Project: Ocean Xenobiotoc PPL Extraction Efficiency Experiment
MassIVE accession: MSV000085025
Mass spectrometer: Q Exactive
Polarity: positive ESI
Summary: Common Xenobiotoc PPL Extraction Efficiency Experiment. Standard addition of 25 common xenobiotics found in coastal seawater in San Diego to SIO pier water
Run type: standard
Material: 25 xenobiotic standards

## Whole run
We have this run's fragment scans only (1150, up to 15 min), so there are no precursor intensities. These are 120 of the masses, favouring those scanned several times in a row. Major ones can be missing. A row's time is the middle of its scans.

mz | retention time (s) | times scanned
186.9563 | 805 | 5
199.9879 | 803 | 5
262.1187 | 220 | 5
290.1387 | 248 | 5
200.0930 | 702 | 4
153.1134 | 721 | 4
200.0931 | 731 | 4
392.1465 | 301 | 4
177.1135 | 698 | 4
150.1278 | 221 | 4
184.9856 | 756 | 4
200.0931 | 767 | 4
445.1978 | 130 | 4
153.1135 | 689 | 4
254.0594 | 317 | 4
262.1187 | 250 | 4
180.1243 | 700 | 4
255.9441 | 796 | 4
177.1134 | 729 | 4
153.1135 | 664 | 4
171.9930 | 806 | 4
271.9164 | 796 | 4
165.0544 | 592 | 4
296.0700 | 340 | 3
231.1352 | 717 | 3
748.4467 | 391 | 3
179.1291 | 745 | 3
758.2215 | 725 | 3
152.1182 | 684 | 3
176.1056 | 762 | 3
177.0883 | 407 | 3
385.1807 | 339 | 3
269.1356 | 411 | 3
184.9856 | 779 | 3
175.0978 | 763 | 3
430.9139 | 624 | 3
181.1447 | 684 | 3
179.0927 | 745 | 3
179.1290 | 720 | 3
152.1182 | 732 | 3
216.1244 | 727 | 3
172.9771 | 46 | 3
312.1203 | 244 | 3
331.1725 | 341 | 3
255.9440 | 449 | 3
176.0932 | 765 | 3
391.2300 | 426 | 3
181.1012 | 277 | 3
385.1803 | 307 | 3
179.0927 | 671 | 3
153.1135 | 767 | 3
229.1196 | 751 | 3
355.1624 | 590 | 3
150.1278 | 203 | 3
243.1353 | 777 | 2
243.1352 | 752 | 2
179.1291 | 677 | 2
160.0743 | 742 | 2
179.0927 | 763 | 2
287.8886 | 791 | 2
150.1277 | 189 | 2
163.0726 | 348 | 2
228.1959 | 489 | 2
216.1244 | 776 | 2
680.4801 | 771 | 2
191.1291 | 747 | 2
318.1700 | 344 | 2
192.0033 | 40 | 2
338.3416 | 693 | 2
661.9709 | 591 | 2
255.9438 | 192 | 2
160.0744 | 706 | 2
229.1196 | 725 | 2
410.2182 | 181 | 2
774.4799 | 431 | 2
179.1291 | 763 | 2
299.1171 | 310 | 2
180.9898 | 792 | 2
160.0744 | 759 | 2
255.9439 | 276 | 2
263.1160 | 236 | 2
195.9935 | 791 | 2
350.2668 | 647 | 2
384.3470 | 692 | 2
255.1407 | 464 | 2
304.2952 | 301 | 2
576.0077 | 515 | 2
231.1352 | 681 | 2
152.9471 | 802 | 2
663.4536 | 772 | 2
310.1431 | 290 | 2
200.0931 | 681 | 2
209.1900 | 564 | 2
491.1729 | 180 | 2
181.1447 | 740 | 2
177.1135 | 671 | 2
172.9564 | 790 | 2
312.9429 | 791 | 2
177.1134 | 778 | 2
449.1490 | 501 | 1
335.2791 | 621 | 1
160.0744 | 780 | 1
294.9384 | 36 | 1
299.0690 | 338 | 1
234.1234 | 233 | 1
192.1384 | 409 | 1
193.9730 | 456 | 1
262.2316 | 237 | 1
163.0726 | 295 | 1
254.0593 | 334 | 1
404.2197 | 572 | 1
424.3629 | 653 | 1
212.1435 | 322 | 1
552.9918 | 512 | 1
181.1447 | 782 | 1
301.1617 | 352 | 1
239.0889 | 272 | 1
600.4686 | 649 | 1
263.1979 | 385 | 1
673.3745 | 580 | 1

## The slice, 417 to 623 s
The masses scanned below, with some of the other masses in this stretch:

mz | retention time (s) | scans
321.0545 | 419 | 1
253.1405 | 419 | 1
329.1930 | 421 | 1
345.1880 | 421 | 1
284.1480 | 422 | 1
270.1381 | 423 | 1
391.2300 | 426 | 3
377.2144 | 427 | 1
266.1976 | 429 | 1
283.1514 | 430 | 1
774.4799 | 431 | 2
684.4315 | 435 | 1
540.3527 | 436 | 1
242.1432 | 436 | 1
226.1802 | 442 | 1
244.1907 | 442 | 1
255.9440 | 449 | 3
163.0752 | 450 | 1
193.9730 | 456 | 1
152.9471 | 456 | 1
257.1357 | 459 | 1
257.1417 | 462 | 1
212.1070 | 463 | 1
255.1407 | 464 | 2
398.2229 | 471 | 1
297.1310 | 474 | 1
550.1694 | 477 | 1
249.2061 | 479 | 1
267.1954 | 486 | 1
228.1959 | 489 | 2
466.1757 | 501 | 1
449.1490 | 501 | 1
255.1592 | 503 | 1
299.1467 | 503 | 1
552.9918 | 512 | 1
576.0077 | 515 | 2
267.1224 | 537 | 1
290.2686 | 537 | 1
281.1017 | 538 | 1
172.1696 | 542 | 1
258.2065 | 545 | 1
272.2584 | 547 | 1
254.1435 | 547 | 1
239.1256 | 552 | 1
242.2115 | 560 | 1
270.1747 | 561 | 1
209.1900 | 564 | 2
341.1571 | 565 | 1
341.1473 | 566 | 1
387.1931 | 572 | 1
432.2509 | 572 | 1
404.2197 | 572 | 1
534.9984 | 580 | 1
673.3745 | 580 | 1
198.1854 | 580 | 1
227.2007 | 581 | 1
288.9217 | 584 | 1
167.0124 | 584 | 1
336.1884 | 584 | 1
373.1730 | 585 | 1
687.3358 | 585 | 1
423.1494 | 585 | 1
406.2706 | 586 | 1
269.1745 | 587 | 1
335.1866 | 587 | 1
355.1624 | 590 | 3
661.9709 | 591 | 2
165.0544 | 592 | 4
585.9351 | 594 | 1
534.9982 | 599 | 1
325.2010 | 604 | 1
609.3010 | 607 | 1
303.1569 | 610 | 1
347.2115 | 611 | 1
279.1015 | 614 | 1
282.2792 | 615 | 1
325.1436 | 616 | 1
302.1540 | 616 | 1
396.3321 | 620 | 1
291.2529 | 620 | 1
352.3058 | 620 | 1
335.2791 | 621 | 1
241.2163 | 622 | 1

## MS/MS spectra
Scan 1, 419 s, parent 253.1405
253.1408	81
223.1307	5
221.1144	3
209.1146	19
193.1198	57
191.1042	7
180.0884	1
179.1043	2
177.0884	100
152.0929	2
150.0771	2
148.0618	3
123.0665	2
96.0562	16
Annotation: Losses from the precursor: C2H4O2 to 193.1198.

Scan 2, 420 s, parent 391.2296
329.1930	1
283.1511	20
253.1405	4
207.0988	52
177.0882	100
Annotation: C15H30N6O6, seen as [M+H]+. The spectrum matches Hexa(methoxymethyl)melamine, COCN(COC)c1nc(N(COC)COC)nc(N(COC)COC)n1 (MSI level 2).
Peak assignments: m/z 329.1930 C13H25N6O4+ (loss of C2H6O2); m/z 253.1405 C9H21N2O6+

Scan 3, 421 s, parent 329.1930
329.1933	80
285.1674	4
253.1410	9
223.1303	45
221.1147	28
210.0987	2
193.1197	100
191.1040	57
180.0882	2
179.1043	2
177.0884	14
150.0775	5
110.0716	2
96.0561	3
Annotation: No confident match or formula.

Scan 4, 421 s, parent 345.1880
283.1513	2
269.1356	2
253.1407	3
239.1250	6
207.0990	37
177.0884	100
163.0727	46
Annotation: Unknown.

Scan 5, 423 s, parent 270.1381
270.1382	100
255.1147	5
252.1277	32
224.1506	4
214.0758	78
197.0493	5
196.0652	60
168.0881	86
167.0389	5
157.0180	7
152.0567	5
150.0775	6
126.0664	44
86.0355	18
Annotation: Likely formula C11H19N5OS ([M+H]+, ion C11H20N5OS+). Confidence 0.99. Class: Triazines.
Peak assignments: m/z 270.1382 precursor; m/z 252.1277 C11H18N5S+ (loss of H2O); m/z 224.1506 C10H18N5O+ (loss of CH2S); m/z 214.0758 C7H12N5OS+ (loss of C4H8); m/z 197.0493 C7H9N4OS+ (loss of C4H11N); m/z 196.0652 C7H10N5S+ (loss of C4H10O); m/z 168.0881 C6H10N5O+; m/z 167.0389 C6H7N4S+; m/z 157.0180 C4H5N4OS+; m/z 152.0567 C5H6N5O+; m/z 150.0775 C6H8N5+; m/z 126.0664 C5H8N3O+
Chance of each structure for C11H19N5OS [M+H]+: CS(=O)c1nc(NC2CC2)nc(NC(C)(C)C)n1, p=49%; none of these, p=51%

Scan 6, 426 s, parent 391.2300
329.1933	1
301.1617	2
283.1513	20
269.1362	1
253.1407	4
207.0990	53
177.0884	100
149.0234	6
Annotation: Level 2: Hexa(methoxymethyl)melamine | C15H30N6O6 | [M+H]+ | COCN(COC)c1nc(N(COC)COC)nc(N(COC)COC)n1.
Peak assignments: m/z 329.1933 C13H25N6O4+ (loss of C2H6O2); m/z 301.1617 C11H21N6O4+ (loss of C4H10O2); m/z 253.1407 C9H21N2O6+

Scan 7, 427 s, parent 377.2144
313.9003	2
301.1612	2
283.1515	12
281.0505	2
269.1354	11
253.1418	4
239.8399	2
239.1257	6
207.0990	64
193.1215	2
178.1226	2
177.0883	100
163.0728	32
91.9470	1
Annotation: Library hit: O(C)CN(COC)c1nc(N(CO)COC)nc(N(COC)COC)n1; C14H28N6O6; [M+H]+.
Peak assignments: m/z 283.1515 C11H19N6O3+

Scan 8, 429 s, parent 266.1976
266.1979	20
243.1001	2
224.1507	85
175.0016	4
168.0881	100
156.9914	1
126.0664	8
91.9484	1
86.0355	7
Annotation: Likely formula C13H23N5O ([M+H]+, ion C13H24N5O+). Confidence 0.97.
Peak assignments: m/z 266.1979 precursor; m/z 224.1507 C10H18N5O+ (loss of C3H6); m/z 168.0881 C6H10N5O+ (loss of C7H14); m/z 126.0664 C5H8N3O+

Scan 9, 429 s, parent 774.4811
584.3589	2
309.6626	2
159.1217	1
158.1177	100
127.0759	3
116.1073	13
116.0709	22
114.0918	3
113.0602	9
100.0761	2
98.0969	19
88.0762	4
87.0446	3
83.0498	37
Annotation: Fragments with one fitting formula: 116.1073 C6H14NO+, 116.0709 C5H10NO2+, 113.0602 C6H9O2+, 98.0969 C6H12N+, 83.0498 C5H7O+.

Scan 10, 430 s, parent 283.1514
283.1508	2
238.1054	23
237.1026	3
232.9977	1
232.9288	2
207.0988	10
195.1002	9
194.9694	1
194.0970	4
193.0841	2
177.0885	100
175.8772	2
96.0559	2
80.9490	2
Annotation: Unknown.

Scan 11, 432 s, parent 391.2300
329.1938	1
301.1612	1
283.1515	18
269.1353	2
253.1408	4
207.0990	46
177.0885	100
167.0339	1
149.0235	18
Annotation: Level 2: Hexa(methoxymethyl)melamine | C15H30N6O6 | [M+H]+ | COCN(COC)c1nc(N(COC)COC)nc(N(COC)COC)n1.
Peak assignments: m/z 329.1938 C13H25N6O4+ (loss of C2H6O2); m/z 253.1408 C9H21N2O6+

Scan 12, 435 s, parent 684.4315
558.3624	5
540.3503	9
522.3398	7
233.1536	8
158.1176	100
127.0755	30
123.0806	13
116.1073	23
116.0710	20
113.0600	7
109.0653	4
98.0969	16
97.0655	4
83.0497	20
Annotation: Likely formula C36H61NO11 ([M+H]+, ion C36H62NO11+). Confidence 0.92.
Peak assignments: m/z 233.1536 C15H21O2+; m/z 158.1176 C8H16NO2+; m/z 127.0755 C7H11O2+; m/z 123.0806 C8H11O+; m/z 116.1073 C6H14NO+; m/z 116.0710 C5H10NO2+; m/z 113.0600 C6H9O2+; m/z 109.0653 C7H9O+; m/z 98.0969 C6H12N+; m/z 97.0655 C6H9O+; m/z 83.0497 C5H7O+

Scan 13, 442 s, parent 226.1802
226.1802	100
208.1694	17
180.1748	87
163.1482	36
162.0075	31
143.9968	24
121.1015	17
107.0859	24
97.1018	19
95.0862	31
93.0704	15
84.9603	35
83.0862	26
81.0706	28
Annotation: Best ion formula, uncertain: C13H24NO2+. Confidence 0.80.
Peak assignments: m/z 226.1802 precursor; m/z 208.1694 C13H22NO+ (loss of H2O); m/z 180.1748 C12H22N+ (loss of CH2O2); m/z 163.1482 C12H19+ (loss of CH5NO2); m/z 121.1015 C9H13+; m/z 107.0859 C8H11+; m/z 97.1018 C7H13+; m/z 95.0862 C7H11+; m/z 93.0704 C7H9+; m/z 83.0862 C6H11+; m/z 81.0706 C6H9+

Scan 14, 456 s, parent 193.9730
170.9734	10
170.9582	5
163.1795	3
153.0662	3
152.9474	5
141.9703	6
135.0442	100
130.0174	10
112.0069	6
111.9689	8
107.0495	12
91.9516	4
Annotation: Likely inorganic or metal-containing ion. Confidence 0.80.

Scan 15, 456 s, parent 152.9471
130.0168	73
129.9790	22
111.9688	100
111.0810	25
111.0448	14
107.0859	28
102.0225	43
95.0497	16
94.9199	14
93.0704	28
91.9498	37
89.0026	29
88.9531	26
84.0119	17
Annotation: Not annotated.

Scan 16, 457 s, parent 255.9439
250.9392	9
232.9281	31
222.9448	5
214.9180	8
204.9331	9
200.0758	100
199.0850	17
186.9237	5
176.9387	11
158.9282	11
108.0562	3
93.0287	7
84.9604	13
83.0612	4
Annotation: Likely inorganic or metal-containing ion. This scan alone may not settle the call. Confidence 0.78.

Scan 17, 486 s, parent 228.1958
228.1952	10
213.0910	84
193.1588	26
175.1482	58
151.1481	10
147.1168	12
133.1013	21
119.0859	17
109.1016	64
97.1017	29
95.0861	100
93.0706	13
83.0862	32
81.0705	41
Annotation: The ion is C13H26NO2+. Confidence 1.00. Class: Fatty Acyls.
Peak assignments: m/z 228.1952 precursor; m/z 193.1588 C13H21O+ (loss of H2O + NH3); m/z 175.1482 C13H19+ (loss of 2 H2O + NH3); m/z 151.1481 C11H19+ (loss of C2H7NO2); m/z 147.1168 C11H15+; m/z 133.1013 C10H13+; m/z 119.0859 C9H11+; m/z 109.1016 C8H13+; m/z 97.1017 C7H13+; m/z 95.0861 C7H11+; m/z 93.0706 C7H9+; m/z 83.0862 C6H11+; m/z 81.0705 C6H9+

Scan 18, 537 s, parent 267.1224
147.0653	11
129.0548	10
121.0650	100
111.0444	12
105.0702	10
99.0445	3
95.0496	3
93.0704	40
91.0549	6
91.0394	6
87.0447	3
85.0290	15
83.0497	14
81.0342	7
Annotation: The ion is C14H19O5+. Confidence 1.00.
Peak assignments: m/z 147.0653 C6H11O4+; m/z 129.0548 C6H9O3+; m/z 121.0650 C8H9O+; m/z 111.0444 C6H7O2+; m/z 105.0702 C8H9+; m/z 93.0704 C7H9+; m/z 91.0549 C7H7+; m/z 91.0394 C3H7O3+; m/z 85.0290 C4H5O2+; m/z 83.0497 C5H7O+; m/z 81.0342 C5H5O+

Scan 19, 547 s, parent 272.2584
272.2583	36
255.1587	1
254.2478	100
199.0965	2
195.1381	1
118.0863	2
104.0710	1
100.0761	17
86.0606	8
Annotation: Likely formula C16H33NO2 ([M+H]+, ion C16H34NO2+). Confidence 0.81.
Peak assignments: m/z 272.2583 precursor; m/z 254.2478 C16H32NO+ (loss of H2O); m/z 100.0761 C5H10NO+; m/z 86.0606 C4H8NO+
Chance of each structure for C16H33NO2 [M+H]+: CCCCCCCCCCCCN1CCOC(O)C1 (in silico), p=11%; none of these, p=89%

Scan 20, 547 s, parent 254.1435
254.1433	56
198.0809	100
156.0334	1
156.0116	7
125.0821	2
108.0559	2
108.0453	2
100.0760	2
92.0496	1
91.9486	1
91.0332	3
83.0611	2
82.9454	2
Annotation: [M+H]+ of Irgarol (C11H19N5S); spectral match. CSc1nc(NC2CC2)nc(NC(C)(C)C)n1.
Peak assignments: m/z 254.1433 precursor; m/z 198.0809 C7H12N5S+ (*Nc1nc(NC2CC2)nc(SC)n1); m/z 125.0821 C5H9N4+; m/z 108.0559 C5H6N3+; m/z 91.0332 C2H7N2S+; m/z 83.0611 C4H7N2+

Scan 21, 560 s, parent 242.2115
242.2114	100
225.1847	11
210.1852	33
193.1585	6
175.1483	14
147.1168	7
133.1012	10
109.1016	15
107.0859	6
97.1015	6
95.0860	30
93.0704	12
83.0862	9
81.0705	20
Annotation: The ion is C14H28NO2+. Confidence 1.00.
Peak assignments: m/z 242.2114 precursor; m/z 225.1847 C14H25O2+ (loss of NH3); m/z 210.1852 C13H24NO+ (loss of CH4O); m/z 193.1585 C13H21O+; m/z 175.1483 C13H19+; m/z 147.1168 C11H15+; m/z 133.1012 C10H13+; m/z 109.1016 C8H13+; m/z 107.0859 C8H11+; m/z 97.1015 C7H13+; m/z 95.0860 C7H11+; m/z 93.0704 C7H9+; m/z 83.0862 C6H11+; m/z 81.0705 C6H9+

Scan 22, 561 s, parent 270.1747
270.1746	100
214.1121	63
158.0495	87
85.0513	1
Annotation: Likely formula C12H23N5S ([M+H]+, ion C12H24N5S+). Confidence 1.00. Class: Triazines.
Peak assignments: m/z 270.1746 precursor; m/z 214.1121 C8H16N5S+ (loss of C4H8)
Chance of each structure for C12H23N5S [M+H]+: CSc1nc(NC(C)(C)C)nc(NC(C)(C)C)n1, p=48%; none of these, p=52%

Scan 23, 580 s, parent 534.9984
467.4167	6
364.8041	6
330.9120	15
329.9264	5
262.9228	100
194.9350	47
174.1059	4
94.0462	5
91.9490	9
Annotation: Likely inorganic or metal-containing ion. Confidence 0.80.

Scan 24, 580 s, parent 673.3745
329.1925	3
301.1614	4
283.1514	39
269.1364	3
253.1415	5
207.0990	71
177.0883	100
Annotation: Candidate ion formulas, none certain: C36H58NaO8S+ 0.19.

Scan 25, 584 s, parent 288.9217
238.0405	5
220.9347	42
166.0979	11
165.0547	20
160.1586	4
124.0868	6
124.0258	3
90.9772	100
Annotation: Likely inorganic or metal-containing ion. Confidence 0.80.

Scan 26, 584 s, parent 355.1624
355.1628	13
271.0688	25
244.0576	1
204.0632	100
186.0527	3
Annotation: C18H24N2O4, seen as [M+Na]+; assigned to Isoxaben, CCC(C)(CC)c1cc(NC(=O)c2c(OC)cccc2OC)on1. Confidence 0.93.
Peak assignments: m/z 355.1628 precursor; m/z 271.0688 C12H12N2NaO4+ (loss of C6H12); m/z 204.0632 C9H11NNaO3+
Chance of each structure for C18H24N2O4 [M+Na]+: Isoxaben, CCC(C)(CC)c1cc(NC(=O)c2c(OC)cccc2OC)on1, p=93%; none of these, p=7%

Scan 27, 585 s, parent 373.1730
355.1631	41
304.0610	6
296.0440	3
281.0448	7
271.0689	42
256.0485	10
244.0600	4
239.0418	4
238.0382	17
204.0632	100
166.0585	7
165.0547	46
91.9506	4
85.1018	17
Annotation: Best ion formula, uncertain: C18H26N2NaO5+. Confidence 0.79.
Peak assignments: m/z 355.1631 C18H24N2NaO4+ (loss of H2O); m/z 271.0689 C12H12N2NaO4+; m/z 204.0632 C9H11NNaO3+; m/z 165.0547 C9H9O3+; m/z 85.1018 C6H13+

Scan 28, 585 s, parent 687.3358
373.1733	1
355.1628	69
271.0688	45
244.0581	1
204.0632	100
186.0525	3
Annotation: The ion is C36H48N4NaO8+. Confidence 0.97. Class: Benzene and substituted derivatives.
Peak assignments: m/z 204.0632 C9H11NNaO3+

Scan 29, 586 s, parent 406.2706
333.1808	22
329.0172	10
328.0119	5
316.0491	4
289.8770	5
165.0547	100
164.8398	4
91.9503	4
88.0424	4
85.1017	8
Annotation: Best ion formula, uncertain: C22H36N3O4+. Confidence 0.64.
Peak assignments: m/z 333.1808 C18H25N2O4+ (loss of C4H11N); m/z 165.0547 C9H9O3+; m/z 85.1017 C6H13+

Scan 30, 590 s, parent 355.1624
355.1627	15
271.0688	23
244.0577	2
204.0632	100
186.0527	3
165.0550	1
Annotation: C18H24N2O4, seen as [M+Na]+; assigned to Isoxaben, CCC(C)(CC)c1cc(NC(=O)c2c(OC)cccc2OC)on1. Confidence 0.93.
Peak assignments: m/z 355.1627 precursor; m/z 271.0688 C12H12N2NaO4+ (loss of C6H12); m/z 204.0632 C9H11NNaO3+
Chance of each structure for C18H24N2O4 [M+Na]+: Isoxaben, CCC(C)(CC)c1cc(NC(=O)c2c(OC)cccc2OC)on1, p=93%; none of these, p=7%

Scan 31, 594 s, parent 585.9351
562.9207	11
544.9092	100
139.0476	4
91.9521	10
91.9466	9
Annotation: Likely inorganic or metal-containing ion. Confidence 0.65.

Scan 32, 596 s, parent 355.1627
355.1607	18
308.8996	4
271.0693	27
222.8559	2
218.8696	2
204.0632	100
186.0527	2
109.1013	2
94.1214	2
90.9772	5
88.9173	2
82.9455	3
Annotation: C18H24N2O4, seen as [M+Na]+; assigned to Isoxaben, CCC(C)(CC)c1cc(NC(=O)c2c(OC)cccc2OC)on1. Confidence 0.92. Class: Benzene and substituted derivatives.
Peak assignments: m/z 355.1607 precursor; m/z 271.0693 C12H12N2NaO4+ (loss of C6H12); m/z 204.0632 C9H11NNaO3+
Chance of each structure for C18H24N2O4 [M+Na]+: Isoxaben, CCC(C)(CC)c1cc(NC(=O)c2c(OC)cccc2OC)on1, p=92%; none of these, p=8%

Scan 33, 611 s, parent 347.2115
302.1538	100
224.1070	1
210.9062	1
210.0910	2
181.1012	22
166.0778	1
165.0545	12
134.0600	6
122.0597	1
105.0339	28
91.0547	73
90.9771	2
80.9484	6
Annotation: Best ion formula, uncertain: C23H27N2O+. Confidence 0.76.
Peak assignments: m/z 302.1538 C21H20NO+ (loss of C2H7N); m/z 181.1012 C14H13+; m/z 134.0600 C8H8NO+; m/z 105.0339 C7H5O+; m/z 91.0547 C7H7+

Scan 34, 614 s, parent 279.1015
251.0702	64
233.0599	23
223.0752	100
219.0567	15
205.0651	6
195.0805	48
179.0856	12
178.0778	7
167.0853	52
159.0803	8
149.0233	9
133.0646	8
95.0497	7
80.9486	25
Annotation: Candidate ion formulas, none certain: C18H15O3+ 0.88. If C18H15O3+: assigned product ions: 251.0702 C16H11O3+, 233.0599 C16H9O2+, 223.0752 C15H11O2+, 205.0651 C15H9O+, 195.0805 C14H11O+, 179.0856 C14H11+, 167.0853 C13H11+, 159.0803 C11H11O+, 149.0233 C8H5O3+, 133.0646 C9H9O+, 95.0497 C6H7O+. Losses from the precursor: C2H4 to 251.0702, C2H6O to 233.0599.

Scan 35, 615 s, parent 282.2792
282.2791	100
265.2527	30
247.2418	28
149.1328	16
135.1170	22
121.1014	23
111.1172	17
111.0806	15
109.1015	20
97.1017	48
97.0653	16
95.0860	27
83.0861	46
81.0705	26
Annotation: A weak lead: FA 18:1 amide, C18H35NO, [M+H]+. Confidence 0.64.
Peak assignments: m/z 282.2791 precursor; m/z 265.2527 C18H33O+ (loss of NH3); m/z 247.2418 C18H31+ (loss of H2O + NH3); m/z 149.1328 C11H17+; m/z 135.1170 C10H15+; m/z 121.1014 C9H13+; m/z 111.1172 C8H15+; m/z 111.0806 C7H11O+; m/z 109.1015 C8H13+; m/z 97.1017 C7H13+; m/z 97.0653 C6H9O+; m/z 95.0860 C7H11+; m/z 83.0861 C6H11+; m/z 81.0705 C6H9+

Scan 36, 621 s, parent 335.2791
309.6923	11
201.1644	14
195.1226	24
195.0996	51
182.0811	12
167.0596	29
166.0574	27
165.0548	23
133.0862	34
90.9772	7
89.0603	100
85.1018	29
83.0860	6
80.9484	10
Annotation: Likely formula C18H38O5 ([M+H]+, ion C18H39O5+). Confidence 0.80.
Peak assignments: m/z 195.1226 C8H19O5+; m/z 85.1018 C6H13+; m/z 83.0860 C6H11+
Chance of each structure for C18H38O5 [M+H]+: 2-[2-[2-(2-decoxyethoxy)ethoxy]ethoxy]ethanol, CCCCCCCCCCOCCOCCOCCOCCO, p=44%; none of these, p=56%

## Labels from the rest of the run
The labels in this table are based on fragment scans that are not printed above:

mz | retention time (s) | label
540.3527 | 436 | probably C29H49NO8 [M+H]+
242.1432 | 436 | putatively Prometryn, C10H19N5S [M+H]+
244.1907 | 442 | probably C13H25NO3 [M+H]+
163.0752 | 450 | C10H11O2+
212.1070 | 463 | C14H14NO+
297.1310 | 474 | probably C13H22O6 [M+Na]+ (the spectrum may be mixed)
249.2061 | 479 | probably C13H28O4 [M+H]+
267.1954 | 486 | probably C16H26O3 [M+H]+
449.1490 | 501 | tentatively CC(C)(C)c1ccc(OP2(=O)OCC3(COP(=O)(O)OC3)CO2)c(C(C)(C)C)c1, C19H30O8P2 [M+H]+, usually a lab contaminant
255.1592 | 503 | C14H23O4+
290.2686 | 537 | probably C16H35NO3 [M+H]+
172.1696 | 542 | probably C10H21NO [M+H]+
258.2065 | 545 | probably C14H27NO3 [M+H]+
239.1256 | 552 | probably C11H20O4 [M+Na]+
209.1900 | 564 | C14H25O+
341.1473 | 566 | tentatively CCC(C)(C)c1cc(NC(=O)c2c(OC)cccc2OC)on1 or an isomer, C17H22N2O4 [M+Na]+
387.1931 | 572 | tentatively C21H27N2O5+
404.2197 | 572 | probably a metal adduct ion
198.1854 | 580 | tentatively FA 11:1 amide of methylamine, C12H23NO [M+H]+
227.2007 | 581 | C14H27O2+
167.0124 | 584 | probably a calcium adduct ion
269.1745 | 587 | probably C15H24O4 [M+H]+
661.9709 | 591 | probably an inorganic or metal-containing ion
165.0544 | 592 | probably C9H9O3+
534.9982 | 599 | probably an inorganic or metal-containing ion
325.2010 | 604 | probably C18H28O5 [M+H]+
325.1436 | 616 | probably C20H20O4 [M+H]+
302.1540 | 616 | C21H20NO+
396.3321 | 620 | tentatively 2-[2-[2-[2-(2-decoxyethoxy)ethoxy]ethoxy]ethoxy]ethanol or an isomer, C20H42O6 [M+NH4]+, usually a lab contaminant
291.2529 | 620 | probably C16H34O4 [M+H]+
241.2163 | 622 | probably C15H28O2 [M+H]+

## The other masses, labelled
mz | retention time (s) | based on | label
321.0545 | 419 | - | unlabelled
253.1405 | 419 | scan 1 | unlabelled
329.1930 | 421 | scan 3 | unlabelled
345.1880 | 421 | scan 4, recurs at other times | unlabelled (perhaps background, or a peak's tail)
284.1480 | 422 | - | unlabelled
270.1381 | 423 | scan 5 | probably C11H19N5OS [M+H]+
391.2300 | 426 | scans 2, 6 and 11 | putatively Hexa(methoxymethyl)melamine, C15H30N6O6 [M+H]+, usually a lab contaminant
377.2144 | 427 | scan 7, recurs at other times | putatively COCN(CO)c1nc(N(COC)COC)nc(N(COC)COC)n1, C14H28N6O6 [M+H]+, usually a lab contaminant (perhaps background, or a peak's tail)
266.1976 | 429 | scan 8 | probably C13H23N5O [M+H]+
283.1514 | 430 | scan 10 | unlabelled
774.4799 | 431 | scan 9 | unlabelled
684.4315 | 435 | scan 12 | probably C36H61NO11 [M+H]+
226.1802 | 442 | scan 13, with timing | probably [M+H-H2O]+ of the molecule that gives 244.1907 (C13H25NO3)
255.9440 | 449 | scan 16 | probably an inorganic or metal-containing ion
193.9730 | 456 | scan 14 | probably an inorganic or metal-containing ion
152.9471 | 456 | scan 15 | unlabelled
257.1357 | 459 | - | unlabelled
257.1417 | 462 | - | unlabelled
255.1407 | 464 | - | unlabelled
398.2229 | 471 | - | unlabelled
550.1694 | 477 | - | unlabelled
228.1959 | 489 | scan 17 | C13H26NO2+
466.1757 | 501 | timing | probably [M+NH4]+ of the molecule that gives 449.1490 (C19H30O8P2), usually a lab contaminant
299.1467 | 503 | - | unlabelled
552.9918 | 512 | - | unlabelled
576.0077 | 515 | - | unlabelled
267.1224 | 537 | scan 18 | C14H19O5+
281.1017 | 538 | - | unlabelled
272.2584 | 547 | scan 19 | probably C16H33NO2 [M+H]+
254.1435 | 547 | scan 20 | putatively Irgarol, C11H19N5S [M+H]+
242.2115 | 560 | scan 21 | C14H28NO2+
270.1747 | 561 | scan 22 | probably C12H23N5S [M+H]+
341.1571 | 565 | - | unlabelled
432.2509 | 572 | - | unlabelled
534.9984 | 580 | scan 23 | probably an inorganic or metal-containing ion
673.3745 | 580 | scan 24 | unlabelled
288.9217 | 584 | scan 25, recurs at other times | probably an inorganic or metal-containing ion (perhaps background, or a peak's tail)
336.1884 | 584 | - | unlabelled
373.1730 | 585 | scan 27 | tentatively C18H26N2NaO5+
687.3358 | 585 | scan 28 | C36H48N4NaO8+
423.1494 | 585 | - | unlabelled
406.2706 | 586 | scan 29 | tentatively C22H36N3O4+
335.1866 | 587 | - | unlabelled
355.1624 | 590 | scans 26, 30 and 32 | Isoxaben, C18H24N2O4 [M+Na]+
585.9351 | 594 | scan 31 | probably an inorganic or metal-containing ion
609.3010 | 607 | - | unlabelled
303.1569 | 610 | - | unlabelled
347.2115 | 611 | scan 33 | tentatively C23H27N2O+
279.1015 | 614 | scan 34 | unlabelled
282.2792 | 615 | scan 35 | tentatively FA 18:1 amide, C18H35NO [M+H]+, usually a lab contaminant
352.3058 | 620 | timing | probably [M+NH4]+ of the molecule that gives 335.2791 (C18H38O5)
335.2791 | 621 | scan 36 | probably C18H38O5 [M+H]+

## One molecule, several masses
- At 442 s, 2 masses probably come from one molecule, C13H25NO3: 244.1907 [M+H]+ and 226.1802 [M+H-H2O]+.
- At 501 s, 2 masses probably come from one molecule, tentatively CC(C)(C)c1ccc(OP2(=O)OCC3(COP(=O)(O)OC3)CO2)c(C(C)(C)C)c1 (C19H30O8P2), usually a lab contaminant: 449.1490 [M+H]+ and 466.1757 [M+NH4]+.
- At 621 s, 2 masses probably come from one molecule, C18H38O5: 335.2791 [M+H]+ and 352.3058 [M+NH4]+.